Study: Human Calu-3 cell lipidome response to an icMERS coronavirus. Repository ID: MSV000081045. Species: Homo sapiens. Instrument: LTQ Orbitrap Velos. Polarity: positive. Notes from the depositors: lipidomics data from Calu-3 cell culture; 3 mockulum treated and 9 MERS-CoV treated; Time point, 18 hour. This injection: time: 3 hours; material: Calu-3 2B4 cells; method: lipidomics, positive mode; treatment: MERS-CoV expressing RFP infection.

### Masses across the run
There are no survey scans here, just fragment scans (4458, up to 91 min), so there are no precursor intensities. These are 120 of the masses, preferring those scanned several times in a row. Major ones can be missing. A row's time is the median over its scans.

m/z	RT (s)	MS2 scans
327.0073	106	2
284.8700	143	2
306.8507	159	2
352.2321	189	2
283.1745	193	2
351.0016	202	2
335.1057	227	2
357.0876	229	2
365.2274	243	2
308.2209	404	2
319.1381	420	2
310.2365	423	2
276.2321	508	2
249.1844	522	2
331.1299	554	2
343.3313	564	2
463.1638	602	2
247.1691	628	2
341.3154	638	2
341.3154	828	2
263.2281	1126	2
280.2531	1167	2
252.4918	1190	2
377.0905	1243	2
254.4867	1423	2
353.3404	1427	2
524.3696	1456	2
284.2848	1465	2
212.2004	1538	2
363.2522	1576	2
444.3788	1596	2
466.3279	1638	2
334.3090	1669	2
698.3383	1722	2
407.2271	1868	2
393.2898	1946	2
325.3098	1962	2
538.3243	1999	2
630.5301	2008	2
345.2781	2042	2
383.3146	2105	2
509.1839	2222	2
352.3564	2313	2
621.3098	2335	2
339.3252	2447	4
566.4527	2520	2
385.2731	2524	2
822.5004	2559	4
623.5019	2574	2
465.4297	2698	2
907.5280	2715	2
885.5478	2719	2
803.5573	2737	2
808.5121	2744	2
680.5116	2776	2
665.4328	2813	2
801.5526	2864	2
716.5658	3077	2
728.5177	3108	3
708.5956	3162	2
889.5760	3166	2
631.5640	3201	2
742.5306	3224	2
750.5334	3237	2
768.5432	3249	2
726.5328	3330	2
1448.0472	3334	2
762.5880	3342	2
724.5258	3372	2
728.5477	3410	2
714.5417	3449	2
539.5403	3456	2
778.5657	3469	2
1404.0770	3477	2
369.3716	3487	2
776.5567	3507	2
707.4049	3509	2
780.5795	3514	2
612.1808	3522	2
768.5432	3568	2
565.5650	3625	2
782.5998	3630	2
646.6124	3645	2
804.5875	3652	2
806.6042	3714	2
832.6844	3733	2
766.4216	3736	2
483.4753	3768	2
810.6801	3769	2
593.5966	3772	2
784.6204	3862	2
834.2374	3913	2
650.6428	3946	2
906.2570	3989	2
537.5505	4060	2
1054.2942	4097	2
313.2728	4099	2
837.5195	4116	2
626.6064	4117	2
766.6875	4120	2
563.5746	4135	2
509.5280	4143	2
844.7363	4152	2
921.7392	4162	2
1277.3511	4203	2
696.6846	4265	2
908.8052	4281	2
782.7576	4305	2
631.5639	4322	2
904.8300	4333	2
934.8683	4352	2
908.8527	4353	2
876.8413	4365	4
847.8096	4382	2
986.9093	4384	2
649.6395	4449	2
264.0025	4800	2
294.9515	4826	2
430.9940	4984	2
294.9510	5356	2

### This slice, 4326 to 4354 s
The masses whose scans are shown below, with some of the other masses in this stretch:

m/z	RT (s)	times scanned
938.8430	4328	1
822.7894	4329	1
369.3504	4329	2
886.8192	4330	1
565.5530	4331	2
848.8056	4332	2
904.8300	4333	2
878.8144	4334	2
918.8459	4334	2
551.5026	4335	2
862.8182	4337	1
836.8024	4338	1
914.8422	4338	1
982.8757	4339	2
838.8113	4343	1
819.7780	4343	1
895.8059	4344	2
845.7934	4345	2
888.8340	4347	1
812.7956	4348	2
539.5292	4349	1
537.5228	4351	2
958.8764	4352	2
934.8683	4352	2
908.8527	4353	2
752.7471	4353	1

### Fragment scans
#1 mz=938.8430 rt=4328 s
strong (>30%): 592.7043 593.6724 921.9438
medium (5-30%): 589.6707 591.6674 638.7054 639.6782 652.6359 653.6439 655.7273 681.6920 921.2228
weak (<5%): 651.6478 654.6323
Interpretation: Best ion formula, uncertain: C61H110NO5+. What was isolated is the M+2 isotope of that ion.

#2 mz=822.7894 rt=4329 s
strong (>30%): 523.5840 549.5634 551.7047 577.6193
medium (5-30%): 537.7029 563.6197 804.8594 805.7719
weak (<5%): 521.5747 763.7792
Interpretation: Best ion formula, uncertain: C52H104NO5+. A better scan would help confirm this.

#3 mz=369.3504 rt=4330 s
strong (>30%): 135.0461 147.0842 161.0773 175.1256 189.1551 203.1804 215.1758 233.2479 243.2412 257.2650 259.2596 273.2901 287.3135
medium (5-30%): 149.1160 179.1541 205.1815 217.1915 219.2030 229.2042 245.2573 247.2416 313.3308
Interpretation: Best ion formula, uncertain: C27H45+. A better scan would help confirm this. Some main peaks are unassigned, so the spectrum may be mixed.

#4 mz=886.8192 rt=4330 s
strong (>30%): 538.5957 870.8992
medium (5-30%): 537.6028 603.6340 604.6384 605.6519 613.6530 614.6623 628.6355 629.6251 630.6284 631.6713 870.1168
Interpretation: Best ion formula, uncertain: C57H108NO5+. A better scan would help confirm this.

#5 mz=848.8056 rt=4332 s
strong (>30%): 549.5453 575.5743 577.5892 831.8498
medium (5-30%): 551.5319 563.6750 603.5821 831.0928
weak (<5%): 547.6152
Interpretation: Best ion formula, uncertain: C54H106NO5+. A better scan would help confirm this. Estimated probability 0.73.
Annotated peaks: m/z 547.6152 C39H79+; m/z 575.5743 C39H75O2+; m/z 577.5892 C39H77O2+

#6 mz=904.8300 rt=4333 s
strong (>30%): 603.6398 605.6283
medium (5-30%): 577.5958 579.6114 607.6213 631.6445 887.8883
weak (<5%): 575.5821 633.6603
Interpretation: Best ion formula, uncertain: C57H110NO6+. A better scan would help confirm this.

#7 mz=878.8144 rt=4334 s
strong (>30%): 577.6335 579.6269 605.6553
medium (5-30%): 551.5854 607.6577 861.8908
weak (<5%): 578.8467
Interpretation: Best ion formula, uncertain: C55H108NO6+. A better scan would help confirm this.

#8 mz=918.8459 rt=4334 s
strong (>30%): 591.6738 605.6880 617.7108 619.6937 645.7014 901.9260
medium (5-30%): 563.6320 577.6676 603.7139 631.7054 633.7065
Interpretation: The ion is C58H112NO6+. A better scan would help confirm this.

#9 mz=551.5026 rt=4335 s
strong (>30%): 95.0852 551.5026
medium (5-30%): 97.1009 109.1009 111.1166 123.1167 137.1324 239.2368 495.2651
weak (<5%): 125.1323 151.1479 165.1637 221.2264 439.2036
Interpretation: The ion is C35H67O4+. Estimated probability 1.00. Likely class: Glycerolipids.
Annotated peaks: m/z 95.0852 C7H11+; m/z 97.1009 C7H13+; m/z 109.1009 C8H13+; m/z 111.1166 C8H15+; m/z 123.1167 C9H15+; m/z 125.1323 C9H17+; m/z 137.1324 C10H17+; m/z 151.1479 C11H19+; m/z 165.1637 C12H21+; m/z 221.2264 C16H29+; m/z 239.2368 C16H31O+; m/z 551.5026 precursor

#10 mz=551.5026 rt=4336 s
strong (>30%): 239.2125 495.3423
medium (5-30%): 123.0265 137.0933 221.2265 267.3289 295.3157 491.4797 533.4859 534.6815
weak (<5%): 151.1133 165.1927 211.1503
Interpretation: Best ion formula, uncertain: C35H67O4+.

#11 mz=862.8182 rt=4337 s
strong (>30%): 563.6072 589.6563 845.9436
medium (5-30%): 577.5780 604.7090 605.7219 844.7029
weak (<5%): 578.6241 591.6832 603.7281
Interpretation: Best ion formula, uncertain: C55H108NO5+. A better scan would help confirm this.

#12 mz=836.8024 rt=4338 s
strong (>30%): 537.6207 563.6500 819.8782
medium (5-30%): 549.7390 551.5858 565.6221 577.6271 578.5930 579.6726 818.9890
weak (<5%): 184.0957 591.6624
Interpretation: Best ion formula, uncertain: C53H106NO5+.
Annotated peaks: m/z 184.0957 C9H14NO3+; m/z 563.6500 C40H83+; m/z 577.6271 C40H81O+

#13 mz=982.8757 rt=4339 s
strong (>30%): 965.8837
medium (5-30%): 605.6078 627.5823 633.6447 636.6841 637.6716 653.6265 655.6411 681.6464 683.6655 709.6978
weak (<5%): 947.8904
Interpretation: Best ion formula, uncertain: C63H116NO6+.

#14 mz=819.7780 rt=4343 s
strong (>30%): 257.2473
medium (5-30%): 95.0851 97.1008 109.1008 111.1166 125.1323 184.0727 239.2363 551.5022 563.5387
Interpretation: C53H103O5+; most likely C53H102O5 as [M+H]+. No structure assigned. Estimated probability 0.96. Likely class: Glycerolipids.
Annotated peaks: m/z 95.0851 C7H11+; m/z 97.1008 C7H13+; m/z 109.1008 C8H13+; m/z 111.1166 C8H15+; m/z 125.1323 C9H17+; m/z 239.2363 C16H31O+; m/z 257.2473 C16H33O2+; m/z 551.5022 C35H67O4+; m/z 563.5387 C37H71O3+

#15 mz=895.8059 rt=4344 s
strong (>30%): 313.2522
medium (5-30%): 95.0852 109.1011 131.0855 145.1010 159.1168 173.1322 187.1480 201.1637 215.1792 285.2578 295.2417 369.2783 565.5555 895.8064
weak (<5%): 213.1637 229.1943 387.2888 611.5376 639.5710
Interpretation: C59H107O5+; most likely C59H106O5 as [M+H]+. No structure assigned. Estimated probability 0.94. Likely class: Glycerolipids.
Annotated peaks: m/z 95.0852 C7H11+; m/z 109.1011 C8H13+; m/z 131.0855 C10H11+; m/z 145.1010 C11H13+; m/z 159.1168 C12H15+; m/z 173.1322 C13H17+; m/z 187.1480 C14H19+; m/z 201.1637 C15H21+; m/z 213.1637 C16H21+; m/z 215.1792 C16H23+; m/z 229.1943 C17H25+; m/z 285.2578 C21H33+; m/z 295.2417 C22H31+; m/z 313.2522 C22H33O+; m/z 369.2783 C25H37O2+; m/z 387.2888 C25H39O3+; m/z 565.5555 C37H73O3+; m/z 611.5376 C41H71O3+; m/z 639.5710 C43H75O3+; m/z 895.8064 precursor

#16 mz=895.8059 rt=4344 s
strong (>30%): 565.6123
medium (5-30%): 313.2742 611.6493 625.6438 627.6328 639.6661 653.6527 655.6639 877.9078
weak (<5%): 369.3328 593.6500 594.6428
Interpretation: The ion is C59H107O5+. A better scan would help confirm this.

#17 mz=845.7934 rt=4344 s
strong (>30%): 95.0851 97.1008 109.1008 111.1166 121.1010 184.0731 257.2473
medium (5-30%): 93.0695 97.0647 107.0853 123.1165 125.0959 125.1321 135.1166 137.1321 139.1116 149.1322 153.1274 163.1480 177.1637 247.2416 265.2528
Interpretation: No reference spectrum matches. No formula scored well. Fragments with one fitting formula: 163.1480 C12H19+, 153.1274 C10H17O+, 149.1322 C11H17+, 139.1116 C9H15O+, 137.1321 C10H17+, 135.1166 C10H15+, 125.1321 C9H17+, 125.0959 C8H13O+, 123.1165 C9H15+, 121.1010 C9H13+, 111.1166 C8H15+, 109.1008 C8H13+, 107.0853 C8H11+, 97.1008 C7H13+, 97.0647 C6H9O+, 95.0851 C7H11+, 93.0695 C7H9+.

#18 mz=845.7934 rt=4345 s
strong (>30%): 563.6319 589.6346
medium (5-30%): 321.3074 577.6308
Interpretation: Best ion formula, uncertain: C55H105O5+. A better scan would help confirm this.

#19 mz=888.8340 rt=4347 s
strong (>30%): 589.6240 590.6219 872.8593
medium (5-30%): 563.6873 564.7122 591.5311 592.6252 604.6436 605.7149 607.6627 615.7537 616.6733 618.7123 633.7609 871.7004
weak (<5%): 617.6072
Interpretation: Best ion formula, uncertain: C57H110NO5+. A better scan would help confirm this.

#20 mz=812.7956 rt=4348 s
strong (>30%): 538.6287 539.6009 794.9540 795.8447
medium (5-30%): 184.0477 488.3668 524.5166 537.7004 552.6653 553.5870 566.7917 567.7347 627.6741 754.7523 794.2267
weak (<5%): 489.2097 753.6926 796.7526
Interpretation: Best ion formula, uncertain: C51H104NO5+. What was isolated is the M+2 isotope of that ion.

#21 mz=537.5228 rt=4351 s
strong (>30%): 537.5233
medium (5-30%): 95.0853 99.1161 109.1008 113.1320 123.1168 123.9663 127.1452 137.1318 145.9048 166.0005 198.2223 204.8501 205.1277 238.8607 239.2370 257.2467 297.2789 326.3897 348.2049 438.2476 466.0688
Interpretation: Best ion formula, uncertain: C35H69O3+. Estimated probability 0.70.
Annotated peaks: m/z 95.0853 C7H11+; m/z 99.1161 C7H15+; m/z 109.1008 C8H13+; m/z 113.1320 C8H17+; m/z 123.1168 C9H15+; m/z 137.1318 C10H17+; m/z 239.2370 C16H31O+; m/z 257.2467 C16H33O2+; m/z 297.2789 C19H37O2+; m/z 537.5233 precursor

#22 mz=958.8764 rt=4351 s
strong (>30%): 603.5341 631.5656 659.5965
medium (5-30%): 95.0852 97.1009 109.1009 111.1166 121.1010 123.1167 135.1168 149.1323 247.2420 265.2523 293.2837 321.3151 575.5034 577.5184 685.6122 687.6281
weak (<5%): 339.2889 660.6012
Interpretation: triacylglycerol; TG 58:3; C61H112O6; [M+NH4]+.
Annotated peaks: m/z 95.0852 C7H11+; m/z 97.1009 C7H13+; m/z 109.1009 C8H13+; m/z 111.1166 C8H15+; m/z 121.1010 C9H13+; m/z 123.1167 C9H15+; m/z 135.1168 C10H15+; m/z 149.1323 C11H17+; m/z 247.2420 C18H31+; m/z 265.2523 C18H33O+; m/z 293.2837 C20H37O+; m/z 321.3151 C22H41O+; m/z 339.2889 C21H39O3+; m/z 575.5034 C37H67O4+; m/z 577.5184 C37H69O4+; m/z 603.5341 C39H71O4+; m/z 631.5656 C41H75O4+; m/z 659.5965 C43H79O4+; m/z 685.6122 C45H81O4+; m/z 687.6281 C45H83O4+

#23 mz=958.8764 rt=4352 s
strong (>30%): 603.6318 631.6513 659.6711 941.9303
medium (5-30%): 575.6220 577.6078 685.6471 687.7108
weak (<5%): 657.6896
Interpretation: Best ion formula, uncertain: C61H116NO6+. Estimated probability 0.75.
Annotated peaks: m/z 657.6896 C46H89O+; m/z 659.6711 C45H87O2+; m/z 685.6471 C46H85O3+

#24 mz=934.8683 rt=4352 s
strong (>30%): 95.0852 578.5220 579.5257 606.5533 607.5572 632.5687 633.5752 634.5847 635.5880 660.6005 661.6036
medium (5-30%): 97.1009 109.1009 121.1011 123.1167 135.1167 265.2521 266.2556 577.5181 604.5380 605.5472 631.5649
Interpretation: The ion is C59H114NO6+. What was isolated is the M+2 isotope of that ion.

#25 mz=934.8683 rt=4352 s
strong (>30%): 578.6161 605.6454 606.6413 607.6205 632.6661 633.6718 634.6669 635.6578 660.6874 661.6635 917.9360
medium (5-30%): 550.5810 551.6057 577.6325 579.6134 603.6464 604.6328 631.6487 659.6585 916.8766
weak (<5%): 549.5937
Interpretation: Best ion formula, uncertain: C59H114NO6+. What was isolated is the M+2 isotope of that ion.

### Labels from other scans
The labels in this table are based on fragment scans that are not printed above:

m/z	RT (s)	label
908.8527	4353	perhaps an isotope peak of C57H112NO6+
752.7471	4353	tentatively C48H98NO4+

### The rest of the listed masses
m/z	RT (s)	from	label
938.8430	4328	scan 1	perhaps an isotope peak of C61H110NO5+
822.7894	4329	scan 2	tentatively C52H104NO5+
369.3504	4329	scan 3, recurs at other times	tentatively C27H45+ (the spectrum may be mixed) (perhaps background, or a peak's tail)
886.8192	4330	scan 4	tentatively C57H108NO5+
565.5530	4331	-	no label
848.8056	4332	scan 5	tentatively C54H106NO5+
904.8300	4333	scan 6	tentatively C57H110NO6+
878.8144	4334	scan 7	tentatively C55H108NO6+
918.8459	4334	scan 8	probably C58H112NO6+
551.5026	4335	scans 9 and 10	C35H67O4+
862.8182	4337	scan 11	tentatively C55H108NO5+
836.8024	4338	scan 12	tentatively C53H106NO5+
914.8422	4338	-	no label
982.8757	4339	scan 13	tentatively C63H116NO6+
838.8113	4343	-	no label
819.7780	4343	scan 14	probably C53H102O5 [M+H]+
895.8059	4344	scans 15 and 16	probably C59H106O5 [M+H]+
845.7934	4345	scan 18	tentatively C55H105O5+
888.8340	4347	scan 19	tentatively C57H110NO5+
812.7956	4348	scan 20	perhaps an isotope peak of C51H104NO5+
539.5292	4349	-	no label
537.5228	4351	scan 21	tentatively C35H69O3+
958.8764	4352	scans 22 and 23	TG 58:3, C61H112O6 [M+NH4]+
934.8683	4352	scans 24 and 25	perhaps an isotope peak of C59H114NO6+